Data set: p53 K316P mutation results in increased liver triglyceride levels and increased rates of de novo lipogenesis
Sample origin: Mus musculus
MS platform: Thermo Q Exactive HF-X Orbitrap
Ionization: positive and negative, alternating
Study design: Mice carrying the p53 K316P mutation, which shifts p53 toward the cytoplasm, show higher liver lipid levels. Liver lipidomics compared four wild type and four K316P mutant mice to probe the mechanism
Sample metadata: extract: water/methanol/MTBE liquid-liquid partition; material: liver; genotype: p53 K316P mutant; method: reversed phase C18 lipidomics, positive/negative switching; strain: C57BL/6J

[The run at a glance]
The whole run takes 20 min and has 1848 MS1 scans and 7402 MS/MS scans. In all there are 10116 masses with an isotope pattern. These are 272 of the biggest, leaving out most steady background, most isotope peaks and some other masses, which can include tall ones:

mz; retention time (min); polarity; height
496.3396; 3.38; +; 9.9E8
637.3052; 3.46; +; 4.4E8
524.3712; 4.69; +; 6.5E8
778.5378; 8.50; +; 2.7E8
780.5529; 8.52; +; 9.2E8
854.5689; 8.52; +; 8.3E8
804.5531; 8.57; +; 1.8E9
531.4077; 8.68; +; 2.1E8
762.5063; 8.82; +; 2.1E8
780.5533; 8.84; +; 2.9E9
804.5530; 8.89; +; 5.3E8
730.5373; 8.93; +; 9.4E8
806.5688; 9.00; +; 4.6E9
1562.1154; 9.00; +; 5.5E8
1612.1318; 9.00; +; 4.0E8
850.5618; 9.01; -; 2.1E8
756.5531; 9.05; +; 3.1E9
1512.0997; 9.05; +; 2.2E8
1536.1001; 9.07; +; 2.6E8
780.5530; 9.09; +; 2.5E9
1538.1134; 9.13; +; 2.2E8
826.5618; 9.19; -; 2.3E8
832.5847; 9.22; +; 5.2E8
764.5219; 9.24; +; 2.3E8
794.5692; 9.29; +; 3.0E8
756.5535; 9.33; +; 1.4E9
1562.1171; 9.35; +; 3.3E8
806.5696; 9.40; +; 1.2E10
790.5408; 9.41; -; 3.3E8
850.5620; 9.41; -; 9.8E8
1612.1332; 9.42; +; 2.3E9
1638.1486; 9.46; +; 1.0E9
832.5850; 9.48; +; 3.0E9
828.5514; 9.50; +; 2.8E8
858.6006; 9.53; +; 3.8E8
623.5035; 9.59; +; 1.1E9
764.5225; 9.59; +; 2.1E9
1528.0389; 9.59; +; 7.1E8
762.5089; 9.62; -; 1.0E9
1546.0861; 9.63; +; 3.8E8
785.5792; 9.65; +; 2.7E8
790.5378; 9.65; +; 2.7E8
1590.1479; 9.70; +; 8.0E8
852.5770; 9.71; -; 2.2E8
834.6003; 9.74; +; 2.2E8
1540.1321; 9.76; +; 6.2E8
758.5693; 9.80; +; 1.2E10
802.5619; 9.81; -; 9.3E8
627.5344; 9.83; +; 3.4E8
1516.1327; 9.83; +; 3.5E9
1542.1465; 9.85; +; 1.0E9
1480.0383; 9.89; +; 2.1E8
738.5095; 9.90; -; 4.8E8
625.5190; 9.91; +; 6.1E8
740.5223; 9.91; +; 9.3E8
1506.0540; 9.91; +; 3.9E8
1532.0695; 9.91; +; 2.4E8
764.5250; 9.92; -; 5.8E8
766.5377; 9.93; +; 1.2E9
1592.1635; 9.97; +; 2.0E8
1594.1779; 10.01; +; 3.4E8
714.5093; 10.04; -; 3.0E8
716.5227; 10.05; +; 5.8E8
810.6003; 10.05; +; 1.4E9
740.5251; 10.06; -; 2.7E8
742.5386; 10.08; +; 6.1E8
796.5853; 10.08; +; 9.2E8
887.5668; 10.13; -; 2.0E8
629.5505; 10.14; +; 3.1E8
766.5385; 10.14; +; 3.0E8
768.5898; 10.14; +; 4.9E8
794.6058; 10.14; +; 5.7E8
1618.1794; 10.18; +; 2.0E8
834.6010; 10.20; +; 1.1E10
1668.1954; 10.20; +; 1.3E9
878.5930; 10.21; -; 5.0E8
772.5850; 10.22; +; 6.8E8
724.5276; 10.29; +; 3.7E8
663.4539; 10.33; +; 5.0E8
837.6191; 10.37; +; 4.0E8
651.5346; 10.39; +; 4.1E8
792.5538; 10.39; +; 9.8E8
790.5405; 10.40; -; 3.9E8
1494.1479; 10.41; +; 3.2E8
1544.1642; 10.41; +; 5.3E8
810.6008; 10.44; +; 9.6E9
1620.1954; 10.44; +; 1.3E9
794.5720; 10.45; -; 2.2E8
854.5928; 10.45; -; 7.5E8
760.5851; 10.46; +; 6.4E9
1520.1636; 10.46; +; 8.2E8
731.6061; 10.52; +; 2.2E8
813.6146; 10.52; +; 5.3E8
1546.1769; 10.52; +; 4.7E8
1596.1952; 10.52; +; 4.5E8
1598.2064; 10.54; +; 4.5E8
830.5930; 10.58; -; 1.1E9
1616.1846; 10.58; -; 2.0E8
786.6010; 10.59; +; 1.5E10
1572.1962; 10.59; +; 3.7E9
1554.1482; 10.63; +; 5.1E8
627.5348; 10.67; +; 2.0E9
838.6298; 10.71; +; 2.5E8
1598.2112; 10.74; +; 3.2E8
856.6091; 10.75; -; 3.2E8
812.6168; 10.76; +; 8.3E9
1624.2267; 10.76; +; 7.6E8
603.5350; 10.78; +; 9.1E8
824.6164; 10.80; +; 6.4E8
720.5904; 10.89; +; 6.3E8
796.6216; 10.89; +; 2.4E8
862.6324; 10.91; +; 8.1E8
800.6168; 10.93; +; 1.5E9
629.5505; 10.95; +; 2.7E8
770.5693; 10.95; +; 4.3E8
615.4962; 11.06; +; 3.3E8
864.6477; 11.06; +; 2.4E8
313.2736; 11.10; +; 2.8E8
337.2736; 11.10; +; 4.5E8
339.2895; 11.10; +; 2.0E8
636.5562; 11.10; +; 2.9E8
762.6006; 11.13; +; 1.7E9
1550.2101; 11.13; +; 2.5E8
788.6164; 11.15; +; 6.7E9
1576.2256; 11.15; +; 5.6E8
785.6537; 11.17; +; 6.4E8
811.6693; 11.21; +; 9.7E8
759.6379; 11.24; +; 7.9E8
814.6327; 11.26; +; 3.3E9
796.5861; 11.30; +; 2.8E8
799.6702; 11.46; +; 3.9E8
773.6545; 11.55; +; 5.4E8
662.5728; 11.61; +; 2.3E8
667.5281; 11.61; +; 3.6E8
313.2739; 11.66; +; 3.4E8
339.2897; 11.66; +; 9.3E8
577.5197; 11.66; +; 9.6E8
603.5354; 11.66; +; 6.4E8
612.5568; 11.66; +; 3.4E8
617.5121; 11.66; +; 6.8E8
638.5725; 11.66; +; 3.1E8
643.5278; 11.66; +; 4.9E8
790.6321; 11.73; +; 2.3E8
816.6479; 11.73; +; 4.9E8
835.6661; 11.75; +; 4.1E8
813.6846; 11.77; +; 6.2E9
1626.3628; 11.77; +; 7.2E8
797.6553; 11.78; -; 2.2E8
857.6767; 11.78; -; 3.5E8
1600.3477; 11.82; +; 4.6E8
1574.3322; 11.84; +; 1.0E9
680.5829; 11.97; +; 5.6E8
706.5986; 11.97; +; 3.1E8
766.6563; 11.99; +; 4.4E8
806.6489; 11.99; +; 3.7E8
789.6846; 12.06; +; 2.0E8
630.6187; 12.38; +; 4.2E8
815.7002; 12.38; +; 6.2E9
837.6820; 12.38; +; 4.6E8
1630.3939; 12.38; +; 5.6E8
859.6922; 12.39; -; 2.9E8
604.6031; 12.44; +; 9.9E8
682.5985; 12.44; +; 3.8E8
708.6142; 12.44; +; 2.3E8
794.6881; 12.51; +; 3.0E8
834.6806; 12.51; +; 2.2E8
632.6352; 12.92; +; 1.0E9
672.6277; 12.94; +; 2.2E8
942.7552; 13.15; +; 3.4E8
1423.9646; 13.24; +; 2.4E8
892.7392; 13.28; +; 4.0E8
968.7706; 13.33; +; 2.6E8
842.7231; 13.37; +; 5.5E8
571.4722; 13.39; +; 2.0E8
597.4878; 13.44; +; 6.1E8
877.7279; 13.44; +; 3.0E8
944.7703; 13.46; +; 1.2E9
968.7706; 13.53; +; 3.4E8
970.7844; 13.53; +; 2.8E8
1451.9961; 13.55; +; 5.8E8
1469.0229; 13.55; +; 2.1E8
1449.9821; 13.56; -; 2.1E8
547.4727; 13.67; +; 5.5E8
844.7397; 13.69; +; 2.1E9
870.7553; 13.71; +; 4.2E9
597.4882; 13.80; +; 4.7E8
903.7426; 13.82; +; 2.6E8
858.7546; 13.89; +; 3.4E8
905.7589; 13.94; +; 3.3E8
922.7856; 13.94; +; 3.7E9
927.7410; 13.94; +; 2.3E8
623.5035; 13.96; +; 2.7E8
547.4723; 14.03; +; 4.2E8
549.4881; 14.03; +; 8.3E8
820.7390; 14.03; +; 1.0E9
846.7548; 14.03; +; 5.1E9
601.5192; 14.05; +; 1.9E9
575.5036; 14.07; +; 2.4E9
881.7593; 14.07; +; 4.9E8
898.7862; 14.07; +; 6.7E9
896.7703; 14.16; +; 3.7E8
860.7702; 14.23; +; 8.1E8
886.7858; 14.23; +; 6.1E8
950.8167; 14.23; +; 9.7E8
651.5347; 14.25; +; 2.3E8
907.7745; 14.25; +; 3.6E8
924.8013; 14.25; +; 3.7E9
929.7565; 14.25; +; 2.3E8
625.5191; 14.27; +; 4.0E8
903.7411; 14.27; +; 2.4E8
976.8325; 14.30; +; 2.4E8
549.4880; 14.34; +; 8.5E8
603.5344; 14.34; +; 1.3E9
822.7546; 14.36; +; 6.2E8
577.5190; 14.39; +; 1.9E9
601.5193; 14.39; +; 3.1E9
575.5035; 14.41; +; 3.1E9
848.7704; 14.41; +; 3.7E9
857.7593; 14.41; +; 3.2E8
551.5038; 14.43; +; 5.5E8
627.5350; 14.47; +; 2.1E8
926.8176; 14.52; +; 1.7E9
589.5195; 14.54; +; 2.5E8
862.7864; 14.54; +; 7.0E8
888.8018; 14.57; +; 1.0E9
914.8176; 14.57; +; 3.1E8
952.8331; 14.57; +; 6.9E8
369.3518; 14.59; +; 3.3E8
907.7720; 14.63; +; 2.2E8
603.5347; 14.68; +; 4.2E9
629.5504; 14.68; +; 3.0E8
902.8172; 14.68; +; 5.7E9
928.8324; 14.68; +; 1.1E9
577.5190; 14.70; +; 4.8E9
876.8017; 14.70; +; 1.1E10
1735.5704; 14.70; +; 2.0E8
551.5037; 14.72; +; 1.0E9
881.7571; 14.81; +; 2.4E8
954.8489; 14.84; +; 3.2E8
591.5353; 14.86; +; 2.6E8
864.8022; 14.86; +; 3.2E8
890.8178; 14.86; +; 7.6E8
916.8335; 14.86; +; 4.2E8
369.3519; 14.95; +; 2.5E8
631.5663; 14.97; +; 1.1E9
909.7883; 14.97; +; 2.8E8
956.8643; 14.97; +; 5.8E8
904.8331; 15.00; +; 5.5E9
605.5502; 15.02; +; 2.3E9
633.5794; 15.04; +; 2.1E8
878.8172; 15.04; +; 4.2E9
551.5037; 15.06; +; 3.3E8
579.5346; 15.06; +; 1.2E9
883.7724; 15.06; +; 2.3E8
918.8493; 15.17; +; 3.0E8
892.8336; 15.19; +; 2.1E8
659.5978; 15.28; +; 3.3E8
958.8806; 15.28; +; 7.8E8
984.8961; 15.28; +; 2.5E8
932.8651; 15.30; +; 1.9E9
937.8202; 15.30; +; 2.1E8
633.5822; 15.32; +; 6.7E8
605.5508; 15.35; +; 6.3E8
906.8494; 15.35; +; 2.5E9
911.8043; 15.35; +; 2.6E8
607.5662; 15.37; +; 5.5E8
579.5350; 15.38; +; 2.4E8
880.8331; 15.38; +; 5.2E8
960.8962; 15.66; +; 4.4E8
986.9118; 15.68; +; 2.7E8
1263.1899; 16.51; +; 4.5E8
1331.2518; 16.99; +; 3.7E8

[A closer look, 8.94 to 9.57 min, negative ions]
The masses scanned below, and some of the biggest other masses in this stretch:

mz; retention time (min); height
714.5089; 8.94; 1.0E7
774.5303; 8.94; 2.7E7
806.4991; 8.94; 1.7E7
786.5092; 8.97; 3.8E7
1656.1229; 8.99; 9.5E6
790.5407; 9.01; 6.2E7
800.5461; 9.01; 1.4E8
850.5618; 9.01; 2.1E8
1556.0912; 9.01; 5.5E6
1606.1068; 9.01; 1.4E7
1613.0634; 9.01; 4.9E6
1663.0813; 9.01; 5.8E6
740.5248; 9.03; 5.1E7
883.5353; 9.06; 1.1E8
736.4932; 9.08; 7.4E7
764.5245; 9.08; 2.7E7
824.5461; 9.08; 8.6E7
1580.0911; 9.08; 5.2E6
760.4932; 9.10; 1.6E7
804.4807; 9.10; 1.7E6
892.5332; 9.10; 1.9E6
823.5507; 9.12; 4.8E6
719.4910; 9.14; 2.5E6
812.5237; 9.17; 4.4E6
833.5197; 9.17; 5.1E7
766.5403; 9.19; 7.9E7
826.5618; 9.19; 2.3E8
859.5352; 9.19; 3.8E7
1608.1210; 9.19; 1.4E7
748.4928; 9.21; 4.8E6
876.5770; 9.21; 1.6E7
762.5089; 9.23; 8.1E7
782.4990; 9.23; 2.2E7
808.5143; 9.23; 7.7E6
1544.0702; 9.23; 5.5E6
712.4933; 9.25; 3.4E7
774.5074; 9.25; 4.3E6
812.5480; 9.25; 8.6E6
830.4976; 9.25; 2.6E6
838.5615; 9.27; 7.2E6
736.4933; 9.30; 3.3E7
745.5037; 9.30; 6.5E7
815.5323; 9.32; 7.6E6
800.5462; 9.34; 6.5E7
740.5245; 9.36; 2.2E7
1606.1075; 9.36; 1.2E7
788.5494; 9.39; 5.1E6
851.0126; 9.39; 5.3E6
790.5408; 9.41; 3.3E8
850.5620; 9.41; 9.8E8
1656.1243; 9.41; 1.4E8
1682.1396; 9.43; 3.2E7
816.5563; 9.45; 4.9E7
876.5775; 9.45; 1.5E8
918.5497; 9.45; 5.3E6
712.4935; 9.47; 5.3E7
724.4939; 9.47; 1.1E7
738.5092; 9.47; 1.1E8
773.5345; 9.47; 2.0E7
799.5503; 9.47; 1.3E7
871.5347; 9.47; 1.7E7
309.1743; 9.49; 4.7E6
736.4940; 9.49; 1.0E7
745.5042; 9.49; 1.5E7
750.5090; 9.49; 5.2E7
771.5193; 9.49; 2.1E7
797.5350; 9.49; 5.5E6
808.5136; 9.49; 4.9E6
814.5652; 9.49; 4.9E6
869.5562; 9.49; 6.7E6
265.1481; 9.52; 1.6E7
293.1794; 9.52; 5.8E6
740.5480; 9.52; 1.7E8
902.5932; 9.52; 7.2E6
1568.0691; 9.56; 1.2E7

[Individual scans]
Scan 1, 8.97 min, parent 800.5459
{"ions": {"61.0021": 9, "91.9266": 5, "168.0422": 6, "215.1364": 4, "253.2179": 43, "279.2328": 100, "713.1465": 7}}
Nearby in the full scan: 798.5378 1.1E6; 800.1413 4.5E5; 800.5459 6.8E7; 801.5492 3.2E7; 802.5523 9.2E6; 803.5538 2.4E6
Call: Likely formula C42H78NO8P ([M+HCOO]-, ion C43H79NO10P-). Confidence 0.97. Class: Glycerophospholipids.
Peak formulas, by exact mass:
279.2328 = C18H31O2-
253.2179 = C16H29O2-

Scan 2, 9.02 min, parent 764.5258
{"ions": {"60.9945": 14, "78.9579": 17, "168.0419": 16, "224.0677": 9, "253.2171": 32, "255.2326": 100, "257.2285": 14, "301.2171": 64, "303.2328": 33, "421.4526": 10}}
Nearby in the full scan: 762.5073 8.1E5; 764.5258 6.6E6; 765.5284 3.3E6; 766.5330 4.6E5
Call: Ion formula probably C43H75NO8P-. This ion alone may not settle the call.

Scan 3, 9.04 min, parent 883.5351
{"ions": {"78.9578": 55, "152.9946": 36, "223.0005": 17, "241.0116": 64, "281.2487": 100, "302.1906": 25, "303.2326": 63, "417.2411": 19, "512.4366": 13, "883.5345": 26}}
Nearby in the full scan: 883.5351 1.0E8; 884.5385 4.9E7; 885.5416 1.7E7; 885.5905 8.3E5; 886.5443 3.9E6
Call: PI 18:1_20:4, C47H81O13P, [M-H]-; phosphatidylinositol by its class-specific fragments.
Peak formulas, by exact mass:
883.5345 = C47H80O13P- precursor
417.2411 = C21H38O6P-
302.1906 = C19H26O3-•
281.2487 = C18H33O2-

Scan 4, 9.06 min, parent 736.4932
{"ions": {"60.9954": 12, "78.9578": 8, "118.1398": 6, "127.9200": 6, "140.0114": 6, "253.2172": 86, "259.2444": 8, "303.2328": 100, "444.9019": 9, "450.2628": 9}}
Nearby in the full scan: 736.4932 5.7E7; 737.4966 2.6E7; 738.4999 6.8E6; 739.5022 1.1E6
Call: [M-H]- of PE 16:1_20:4, C41H72NO8P (rule-based lipid annotation). Double-bond positions are not determined.
Peak formulas, by exact mass:
450.2628 = C21H41NO7P-
259.2444 = C19H31-
140.0114 = C2H7NO4P-

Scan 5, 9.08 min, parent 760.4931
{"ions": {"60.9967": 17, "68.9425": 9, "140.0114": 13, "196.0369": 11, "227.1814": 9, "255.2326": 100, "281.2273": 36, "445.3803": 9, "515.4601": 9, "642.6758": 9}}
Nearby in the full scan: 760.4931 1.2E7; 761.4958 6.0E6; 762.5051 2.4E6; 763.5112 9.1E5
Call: Ion formula probably C43H71NO8P-.

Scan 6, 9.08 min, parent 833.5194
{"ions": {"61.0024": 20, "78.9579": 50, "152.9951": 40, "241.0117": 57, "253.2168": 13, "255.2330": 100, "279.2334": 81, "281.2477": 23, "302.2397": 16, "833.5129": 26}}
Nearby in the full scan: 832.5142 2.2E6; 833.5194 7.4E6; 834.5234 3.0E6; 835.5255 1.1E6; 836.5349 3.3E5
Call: PI 16:0_18:2, C43H79O13P, [M-H]-; phosphatidylinositol by its class-specific fragments. Chain lengths come from the fragments; sn-positions and double-bond positions are open.
Peak formulas, by exact mass:
833.5129 = C43H78O13P- precursor
279.2334 = C18H31O2-
255.2330 = C16H31O2-

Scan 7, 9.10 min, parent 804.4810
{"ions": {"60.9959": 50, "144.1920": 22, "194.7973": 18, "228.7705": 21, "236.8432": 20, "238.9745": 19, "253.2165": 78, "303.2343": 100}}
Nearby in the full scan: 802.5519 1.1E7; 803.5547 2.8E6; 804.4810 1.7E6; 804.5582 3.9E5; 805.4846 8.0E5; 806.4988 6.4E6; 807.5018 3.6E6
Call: Comes out with scan 4, and together they fit one molecule, C41H72NO8P, as [M-H]- there and [M-H+HCOONa]- here. Likely the lipid PE 36:5 (C41H72NO8P, [M-H+HCOONa]-). This ion alone may not settle the call. Confidence 0.88.
Peak formulas, by exact mass:
303.2343 = C20H31O2-
253.2165 = C14H30NaO2-
238.9745 = C7H5NaO6P-

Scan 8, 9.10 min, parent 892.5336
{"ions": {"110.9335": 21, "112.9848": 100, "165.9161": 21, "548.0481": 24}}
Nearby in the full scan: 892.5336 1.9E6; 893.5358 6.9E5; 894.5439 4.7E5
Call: Composition C46H80NNaO12P-; not identified further. This ion alone may not settle the call.

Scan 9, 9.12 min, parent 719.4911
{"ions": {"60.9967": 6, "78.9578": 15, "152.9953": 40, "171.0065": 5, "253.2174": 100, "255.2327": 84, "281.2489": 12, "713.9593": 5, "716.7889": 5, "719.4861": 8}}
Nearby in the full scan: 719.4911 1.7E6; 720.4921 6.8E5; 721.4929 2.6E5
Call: Ion formula probably C38H72O10P-.

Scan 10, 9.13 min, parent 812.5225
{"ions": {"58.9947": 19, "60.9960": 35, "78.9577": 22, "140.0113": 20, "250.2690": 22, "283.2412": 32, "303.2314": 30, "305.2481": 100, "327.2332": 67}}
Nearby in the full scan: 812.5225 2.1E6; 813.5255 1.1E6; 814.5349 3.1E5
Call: Lipid: PE 20:3_22:6 (C47H76NO8P, [M-H]-).
Peak formulas, by exact mass:
327.2332 = C22H31O2-
140.0113 = C6H4O4-•

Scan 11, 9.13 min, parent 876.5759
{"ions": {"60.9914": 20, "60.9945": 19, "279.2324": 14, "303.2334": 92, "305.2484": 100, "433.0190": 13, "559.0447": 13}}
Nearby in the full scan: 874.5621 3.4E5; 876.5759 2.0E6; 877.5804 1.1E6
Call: Ion formula probably C49H83NO10P-. This scan alone may not settle the call.

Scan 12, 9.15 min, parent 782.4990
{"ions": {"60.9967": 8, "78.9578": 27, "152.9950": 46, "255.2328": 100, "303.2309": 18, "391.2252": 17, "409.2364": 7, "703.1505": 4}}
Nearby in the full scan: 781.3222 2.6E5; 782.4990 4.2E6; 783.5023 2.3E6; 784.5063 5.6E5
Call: Composition C42H73NO10P-; not identified further. This ion alone may not settle the call.

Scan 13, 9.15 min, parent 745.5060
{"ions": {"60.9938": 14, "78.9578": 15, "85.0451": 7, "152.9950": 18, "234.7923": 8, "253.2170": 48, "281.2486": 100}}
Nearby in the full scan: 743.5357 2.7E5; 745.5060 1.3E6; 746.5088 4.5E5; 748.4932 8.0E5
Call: Level 3: PG 16:1_18:1 | C40H75O10P | [M-H]-.
Peak formulas, by exact mass:
281.2486 = C18H33O2-
60.9938 = CHO3-

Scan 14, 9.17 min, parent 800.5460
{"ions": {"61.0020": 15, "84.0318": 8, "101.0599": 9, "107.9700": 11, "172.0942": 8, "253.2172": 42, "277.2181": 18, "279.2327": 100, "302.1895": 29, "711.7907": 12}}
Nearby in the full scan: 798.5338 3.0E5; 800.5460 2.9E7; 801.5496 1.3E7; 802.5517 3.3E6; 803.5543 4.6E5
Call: Ion formula probably C43H79NO10P-. This ion alone may not settle the call.

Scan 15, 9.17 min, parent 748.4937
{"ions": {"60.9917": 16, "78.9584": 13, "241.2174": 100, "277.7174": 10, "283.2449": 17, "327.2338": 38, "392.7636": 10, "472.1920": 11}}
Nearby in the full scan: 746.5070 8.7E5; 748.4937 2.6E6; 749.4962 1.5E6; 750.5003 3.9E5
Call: Likely formula C42H72NO8P ([M-H]-, ion C42H71NO8P-). Confidence 0.95. Class: Glycerophospholipids.
Peak formulas, by exact mass:
327.2338 = C22H31O2-
283.2449 = C21H31-
241.2174 = C15H29O2-
78.9584 = O3P-

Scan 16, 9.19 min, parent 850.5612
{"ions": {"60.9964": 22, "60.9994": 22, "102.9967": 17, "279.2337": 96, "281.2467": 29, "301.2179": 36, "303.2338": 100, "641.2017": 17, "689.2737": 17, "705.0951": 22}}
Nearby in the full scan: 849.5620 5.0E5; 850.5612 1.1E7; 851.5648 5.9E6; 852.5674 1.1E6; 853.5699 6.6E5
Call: Likely formula C46H80NO8P ([M+HCOO]-, ion C47H81NO10P-). Confidence 0.86. Class: Glycerophospholipids.
Peak formulas, by exact mass:
303.2338 = C20H31O2-
301.2179 = C20H29O2-
279.2337 = C18H31O2-

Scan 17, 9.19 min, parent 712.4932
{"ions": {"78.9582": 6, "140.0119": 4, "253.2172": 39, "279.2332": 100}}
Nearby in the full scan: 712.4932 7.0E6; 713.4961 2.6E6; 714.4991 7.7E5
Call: Fragments are those of a phosphatidylethanolamine. Mass fits PE 16:1_18:2, C39H72NO8P, as [M-H]-. Double-bond positions are not determined.
Peak formulas, by exact mass:
279.2332 = C18H31O2-
253.2172 = C16H29O2-
140.0119 = C2H7NO4P-

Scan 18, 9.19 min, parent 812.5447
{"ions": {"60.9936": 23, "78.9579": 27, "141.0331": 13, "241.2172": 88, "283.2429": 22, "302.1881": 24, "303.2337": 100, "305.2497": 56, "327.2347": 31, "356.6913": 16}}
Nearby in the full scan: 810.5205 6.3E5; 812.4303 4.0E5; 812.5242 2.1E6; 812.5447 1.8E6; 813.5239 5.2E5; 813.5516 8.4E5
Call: Composition C44H79NO10P-; not identified further. Confidence 0.93. Class: Glycerophospholipids.
Peak formulas, by exact mass:
327.2347 = C22H31O2-
305.2497 = C20H33O2-
303.2337 = C20H31O2-
141.0331 = C3H10O4P-
60.9936 = CHO3-

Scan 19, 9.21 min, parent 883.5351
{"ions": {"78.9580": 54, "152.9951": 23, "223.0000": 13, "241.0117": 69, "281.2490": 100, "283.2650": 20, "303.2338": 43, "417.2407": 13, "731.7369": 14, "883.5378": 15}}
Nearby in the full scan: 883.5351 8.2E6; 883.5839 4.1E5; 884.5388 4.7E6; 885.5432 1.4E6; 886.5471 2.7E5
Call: [M-H]- of PI 18:1_20:4, C47H81O13P (rule-based lipid annotation). Double-bond positions are not determined.
Peak formulas, by exact mass:
883.5378 = C47H80O13P- precursor
303.2338 = C20H31O2-
283.2650 = C18H35O2-
281.2490 = C18H33O2-

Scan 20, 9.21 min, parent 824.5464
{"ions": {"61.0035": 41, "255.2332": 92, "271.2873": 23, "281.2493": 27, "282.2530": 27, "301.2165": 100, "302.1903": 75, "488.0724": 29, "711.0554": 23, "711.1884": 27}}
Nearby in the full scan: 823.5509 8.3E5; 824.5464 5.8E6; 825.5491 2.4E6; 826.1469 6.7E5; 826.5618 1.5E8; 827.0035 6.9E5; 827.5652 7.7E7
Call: Ion formula probably C45H79NO10P-.

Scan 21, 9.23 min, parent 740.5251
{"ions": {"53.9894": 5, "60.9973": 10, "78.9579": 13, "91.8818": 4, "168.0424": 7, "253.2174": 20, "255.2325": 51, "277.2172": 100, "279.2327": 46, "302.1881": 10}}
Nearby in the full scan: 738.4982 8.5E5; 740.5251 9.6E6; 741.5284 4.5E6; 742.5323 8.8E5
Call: Likely formula C41H76NO8P ([M-H]-, ion C41H75NO8P-). Confidence 0.93. Class: Glycerophospholipids. This scan alone may not settle the call.
Peak formulas, by exact mass:
277.2172 = C18H29O2-
253.2174 = C16H29O2-

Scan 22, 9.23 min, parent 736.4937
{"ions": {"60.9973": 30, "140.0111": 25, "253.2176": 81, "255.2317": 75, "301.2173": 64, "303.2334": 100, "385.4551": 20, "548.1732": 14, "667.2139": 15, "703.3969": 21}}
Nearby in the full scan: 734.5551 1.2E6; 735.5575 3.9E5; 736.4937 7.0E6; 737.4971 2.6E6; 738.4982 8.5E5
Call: Level 3: PE 16:1_20:4 | C41H72NO8P | [M-H]-.
Peak formulas, by exact mass:
303.2334 = C20H31O2-
301.2173 = C20H29O2-
253.2176 = C16H29O2-
140.0111 = C6H4O4-•

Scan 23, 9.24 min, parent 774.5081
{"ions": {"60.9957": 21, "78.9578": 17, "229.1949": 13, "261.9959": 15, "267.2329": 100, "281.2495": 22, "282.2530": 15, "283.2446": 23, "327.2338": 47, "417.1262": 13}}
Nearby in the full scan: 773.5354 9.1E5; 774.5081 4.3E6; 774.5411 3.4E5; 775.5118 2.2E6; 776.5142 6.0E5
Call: Level 3: PE 17:1_22:6 | C44H74NO8P | [M-H]-. Chain lengths come from the fragments; sn-positions and double-bond positions are open.
Peak formulas, by exact mass:
417.1262 = C25H22O4P-
327.2338 = C22H31O2-
283.2446 = C21H31-
281.2495 = C18H33O2-
267.2329 = C17H31O2-

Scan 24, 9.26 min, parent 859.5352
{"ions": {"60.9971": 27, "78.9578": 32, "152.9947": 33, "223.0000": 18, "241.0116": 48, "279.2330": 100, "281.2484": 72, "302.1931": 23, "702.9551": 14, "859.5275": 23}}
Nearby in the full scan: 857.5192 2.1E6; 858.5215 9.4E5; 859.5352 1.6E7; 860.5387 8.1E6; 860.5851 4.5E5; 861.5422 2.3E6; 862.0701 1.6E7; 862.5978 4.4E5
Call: The fragments point to phosphatidylinositol: PI 18:1_18:2, C45H81O13P, [M-H]-.
Peak formulas, by exact mass:
859.5275 = C45H80O13P- precursor
279.2330 = C18H31O2-

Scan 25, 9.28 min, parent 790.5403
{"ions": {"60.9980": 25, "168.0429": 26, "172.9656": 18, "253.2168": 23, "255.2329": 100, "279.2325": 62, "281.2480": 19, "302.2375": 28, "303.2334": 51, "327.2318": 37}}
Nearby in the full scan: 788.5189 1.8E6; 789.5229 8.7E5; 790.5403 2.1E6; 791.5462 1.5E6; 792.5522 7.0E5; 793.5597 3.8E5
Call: Likely formula C45H78NO8P ([M-H]-, ion C45H77NO8P-).

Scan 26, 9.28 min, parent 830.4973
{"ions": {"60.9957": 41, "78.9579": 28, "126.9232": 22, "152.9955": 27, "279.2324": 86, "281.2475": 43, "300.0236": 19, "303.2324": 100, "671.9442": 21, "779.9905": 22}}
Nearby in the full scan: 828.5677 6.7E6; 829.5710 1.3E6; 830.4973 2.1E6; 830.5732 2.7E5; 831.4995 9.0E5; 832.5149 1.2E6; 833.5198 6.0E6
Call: Likely the lipid PE 38:6 (C43H74NO8P, [M-H+HCOONa]-). This ion alone may not settle the call. Confidence 0.84.
Peak formulas, by exact mass:
303.2324 = C18H32NaO2-
281.2475 = C16H34NaO2-
279.2324 = C16H32NaO2-

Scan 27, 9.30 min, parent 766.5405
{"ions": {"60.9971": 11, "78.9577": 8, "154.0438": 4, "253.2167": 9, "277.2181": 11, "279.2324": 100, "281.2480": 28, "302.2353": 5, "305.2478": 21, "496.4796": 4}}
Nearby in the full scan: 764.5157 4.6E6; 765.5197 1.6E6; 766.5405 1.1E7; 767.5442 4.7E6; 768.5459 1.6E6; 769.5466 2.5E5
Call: Composition C43H77NO8P-; not identified further. This scan alone may not settle the call.

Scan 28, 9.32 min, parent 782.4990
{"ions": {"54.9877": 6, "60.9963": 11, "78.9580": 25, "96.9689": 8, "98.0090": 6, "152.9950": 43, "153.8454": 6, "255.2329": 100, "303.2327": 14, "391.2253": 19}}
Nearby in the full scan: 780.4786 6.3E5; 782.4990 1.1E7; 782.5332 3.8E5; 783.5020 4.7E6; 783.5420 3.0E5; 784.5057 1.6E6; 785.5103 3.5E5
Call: Composition C42H73NO10P-; not identified further. Confidence 0.95. Class: Glycerophospholipids. This ion alone may not settle the call.
Peak formulas, by exact mass:
391.2253 = C19H36O6P-
255.2329 = C16H31O2-

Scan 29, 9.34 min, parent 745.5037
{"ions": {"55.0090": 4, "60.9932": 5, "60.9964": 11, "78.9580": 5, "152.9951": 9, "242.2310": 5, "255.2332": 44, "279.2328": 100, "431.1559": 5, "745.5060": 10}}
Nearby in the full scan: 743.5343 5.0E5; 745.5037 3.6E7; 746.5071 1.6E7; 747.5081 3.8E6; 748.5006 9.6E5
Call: The fragments point to phosphatidylglycerol (or its isomer BMP): PG 16:0_18:2, C40H75O10P, [M-H]-. Chain lengths come from the fragments; sn-positions and double-bond positions are open.
Peak formulas, by exact mass:
745.5060 = C40H74O10P- precursor
255.2332 = C16H31O2-
60.9932 = CHO3-

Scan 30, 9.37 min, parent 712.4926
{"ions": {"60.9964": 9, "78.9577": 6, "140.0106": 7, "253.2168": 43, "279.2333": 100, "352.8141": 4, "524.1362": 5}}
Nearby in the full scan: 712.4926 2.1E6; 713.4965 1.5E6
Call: Likely formula C39H72NO8P ([M-H]-, ion C39H71NO8P-). Confidence 0.93. Class: Glycerophospholipids. This scan alone may not settle the call.
Peak formulas, by exact mass:
279.2333 = C18H31O2-

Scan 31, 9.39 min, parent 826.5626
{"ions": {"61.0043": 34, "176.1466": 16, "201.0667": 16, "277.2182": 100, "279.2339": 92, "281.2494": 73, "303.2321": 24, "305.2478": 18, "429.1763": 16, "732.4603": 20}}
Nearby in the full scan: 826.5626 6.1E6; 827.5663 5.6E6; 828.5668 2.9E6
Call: Likely formula C44H80NO8P ([M+HCOO]-, ion C45H81NO10P-). Confidence 0.82. Class: Glycerophospholipids.
Peak formulas, by exact mass:
281.2494 = C18H33O2-
279.2339 = C18H31O2-
277.2182 = C18H29O2-

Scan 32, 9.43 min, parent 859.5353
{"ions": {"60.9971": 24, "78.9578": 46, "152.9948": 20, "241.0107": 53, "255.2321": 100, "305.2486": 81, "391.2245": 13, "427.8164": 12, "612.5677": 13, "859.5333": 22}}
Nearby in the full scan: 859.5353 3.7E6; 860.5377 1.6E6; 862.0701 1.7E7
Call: Composition C45H80O13P-; not identified further. This scan alone may not settle the call.

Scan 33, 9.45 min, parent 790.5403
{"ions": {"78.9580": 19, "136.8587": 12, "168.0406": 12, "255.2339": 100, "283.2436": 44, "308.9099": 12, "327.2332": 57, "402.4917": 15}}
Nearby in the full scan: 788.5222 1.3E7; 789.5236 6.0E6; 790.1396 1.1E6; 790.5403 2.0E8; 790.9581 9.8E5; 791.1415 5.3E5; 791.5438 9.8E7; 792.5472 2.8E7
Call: Likely formula C45H78NO8P ([M-H]-, ion C45H77NO8P-). Confidence 0.97. Class: Glycerophospholipids.
Possible structures for C45H78NO8P [M-H]- (probability):
22% PE-NMe2(16:0/22:6(4Z,7Z,10Z,13Z,16Z,19Z)), CCC=CCC=CCC=CCC=CCC=CCC=CCCC(=O)OC(COC(=O)CCCCCCCCCCCCCCC)COP(=O)(O)OCCN(C)C
17% PE-NMe2(22:6(4Z,7Z,10Z,13Z,16Z,19Z)/16:0), CCC=CCC=CCC=CCC=CCC=CCC=CCCC(=O)OCC(COP(=O)(O)OCCN(C)C)OC(=O)CCCCCCCCCCCCCCC
61% none of these
Peak formulas, by exact mass:
283.2436 = C21H31-
255.2339 = C16H31O2-

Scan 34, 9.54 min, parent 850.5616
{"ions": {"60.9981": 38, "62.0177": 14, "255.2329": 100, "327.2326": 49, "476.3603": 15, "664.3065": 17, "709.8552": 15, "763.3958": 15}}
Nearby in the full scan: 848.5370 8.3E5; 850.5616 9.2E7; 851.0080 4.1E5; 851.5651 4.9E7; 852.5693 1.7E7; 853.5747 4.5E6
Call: Tentatively the lipid PC 38:6 (C46H80NO8P, [M+HCOO]-). Confidence 0.51.
Peak formulas, by exact mass:
476.3603 = C25H50NO7-
327.2326 = C15H36O5P-
255.2329 = C16H31O2-

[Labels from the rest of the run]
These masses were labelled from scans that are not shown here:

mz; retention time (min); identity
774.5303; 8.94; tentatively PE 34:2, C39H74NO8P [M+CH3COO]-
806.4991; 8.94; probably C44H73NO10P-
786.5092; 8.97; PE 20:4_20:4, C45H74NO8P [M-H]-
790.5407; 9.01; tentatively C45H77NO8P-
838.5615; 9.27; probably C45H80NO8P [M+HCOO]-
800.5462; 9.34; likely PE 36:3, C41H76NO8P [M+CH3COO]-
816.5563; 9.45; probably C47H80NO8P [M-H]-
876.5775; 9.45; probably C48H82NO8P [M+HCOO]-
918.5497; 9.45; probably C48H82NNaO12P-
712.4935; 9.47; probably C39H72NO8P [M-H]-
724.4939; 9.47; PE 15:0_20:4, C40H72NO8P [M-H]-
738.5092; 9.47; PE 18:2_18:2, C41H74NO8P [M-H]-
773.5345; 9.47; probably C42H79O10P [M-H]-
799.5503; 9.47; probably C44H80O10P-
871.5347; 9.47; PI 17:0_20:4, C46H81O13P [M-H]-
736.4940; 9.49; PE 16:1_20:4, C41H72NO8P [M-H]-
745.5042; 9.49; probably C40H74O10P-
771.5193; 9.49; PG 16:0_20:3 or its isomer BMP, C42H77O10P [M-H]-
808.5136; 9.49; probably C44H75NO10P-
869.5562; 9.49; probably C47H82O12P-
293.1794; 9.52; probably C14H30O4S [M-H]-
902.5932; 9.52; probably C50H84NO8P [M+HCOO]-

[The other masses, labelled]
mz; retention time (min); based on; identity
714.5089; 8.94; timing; probably [M-H]- of the molecule that gives 774.5303 (tentatively PE 34:2)
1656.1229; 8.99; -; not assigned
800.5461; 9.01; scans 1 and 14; probably C42H78NO8P [M+HCOO]-
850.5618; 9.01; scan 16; probably C46H80NO8P [M+HCOO]-
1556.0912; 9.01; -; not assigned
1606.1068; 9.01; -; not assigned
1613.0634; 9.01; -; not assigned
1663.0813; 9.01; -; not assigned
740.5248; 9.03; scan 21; probably C41H76NO8P [M-H]-
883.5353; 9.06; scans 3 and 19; PI 18:1_20:4, C47H81O13P [M-H]-
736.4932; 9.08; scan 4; PE 16:1_20:4, C41H72NO8P [M-H]-
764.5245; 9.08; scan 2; tentatively C43H75NO8P-
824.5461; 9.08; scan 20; tentatively C45H79NO10P-
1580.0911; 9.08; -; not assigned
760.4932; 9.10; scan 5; tentatively C43H71NO8P-
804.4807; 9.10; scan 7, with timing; probably [M-H+HCOONa]- of the molecule that gives 736.4932 (PE 16:1_20:4)
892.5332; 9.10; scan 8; probably C46H80NNaO12P-
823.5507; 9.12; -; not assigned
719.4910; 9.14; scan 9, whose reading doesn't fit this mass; not assigned
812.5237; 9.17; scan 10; PE 20:3_22:6, C47H76NO8P [M-H]-
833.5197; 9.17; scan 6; PI 16:0_18:2, C43H79O13P [M-H]-
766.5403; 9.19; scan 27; probably C43H77NO8P-
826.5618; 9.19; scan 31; probably C44H80NO8P [M+HCOO]-
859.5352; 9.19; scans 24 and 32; PI 18:1_18:2, C45H81O13P [M-H]-
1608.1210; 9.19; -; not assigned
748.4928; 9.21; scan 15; probably C42H72NO8P [M-H]-
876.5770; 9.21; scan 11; tentatively C49H83NO10P-
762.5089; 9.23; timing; probably [M-H]- of the molecule that gives 830.4976 (likely PE 38:6)
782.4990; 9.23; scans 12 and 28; probably C42H73NO10P-
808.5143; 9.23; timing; probably [M+HCOO]- of the molecule that gives 830.4976 (likely PE 38:6)
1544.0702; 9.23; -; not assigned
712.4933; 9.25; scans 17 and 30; PE 16:1_18:2, C39H72NO8P [M-H]-
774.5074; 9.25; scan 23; PE 17:1_22:6, C44H74NO8P [M-H]-
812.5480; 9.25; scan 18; C44H79NO10P-
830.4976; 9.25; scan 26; likely PE 38:6, C43H74NO8P [M-H+HCOONa]-
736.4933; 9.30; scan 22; PE 16:1_20:4, C41H72NO8P [M-H]-
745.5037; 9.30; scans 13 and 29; PG 16:1_18:1 or its isomer BMP, C40H75O10P [M-H]-
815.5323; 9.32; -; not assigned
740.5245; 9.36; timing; probably [M-H]- of the molecule that gives 800.5462 (likely PE 36:3)
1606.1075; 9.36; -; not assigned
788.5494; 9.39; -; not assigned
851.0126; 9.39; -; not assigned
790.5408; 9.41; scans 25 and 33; probably C45H78NO8P [M-H]-
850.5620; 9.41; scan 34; tentatively PC 38:6, C46H80NO8P [M+HCOO]-
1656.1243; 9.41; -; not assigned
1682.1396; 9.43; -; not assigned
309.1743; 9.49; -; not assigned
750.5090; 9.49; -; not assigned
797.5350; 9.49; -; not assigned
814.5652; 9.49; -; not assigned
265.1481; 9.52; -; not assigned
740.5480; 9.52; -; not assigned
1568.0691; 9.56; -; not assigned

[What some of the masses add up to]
- At 8.94 min, 2 masses probably come from one molecule, tentatively PE 34:2 (C39H74NO8P): 774.5303 [M+CH3COO]- and 714.5089 [M-H]-.
- At 9.08 min, 2 masses probably come from one molecule, PE 16:1_20:4 (C41H72NO8P): 736.4932 [M-H]- and 804.4807 [M-H+HCOONa]-.
- At 9.25 min, 3 masses probably come from one molecule, likely PE 38:6 (C43H74NO8P): 830.4976 [M-H+HCOONa]-, 762.5089 [M-H]- and 808.5143 [M+HCOO]-.
- At 9.34 min, 2 masses probably come from one molecule, likely PE 36:3 (C41H76NO8P): 800.5462 [M+CH3COO]- and 740.5245 [M-H]-.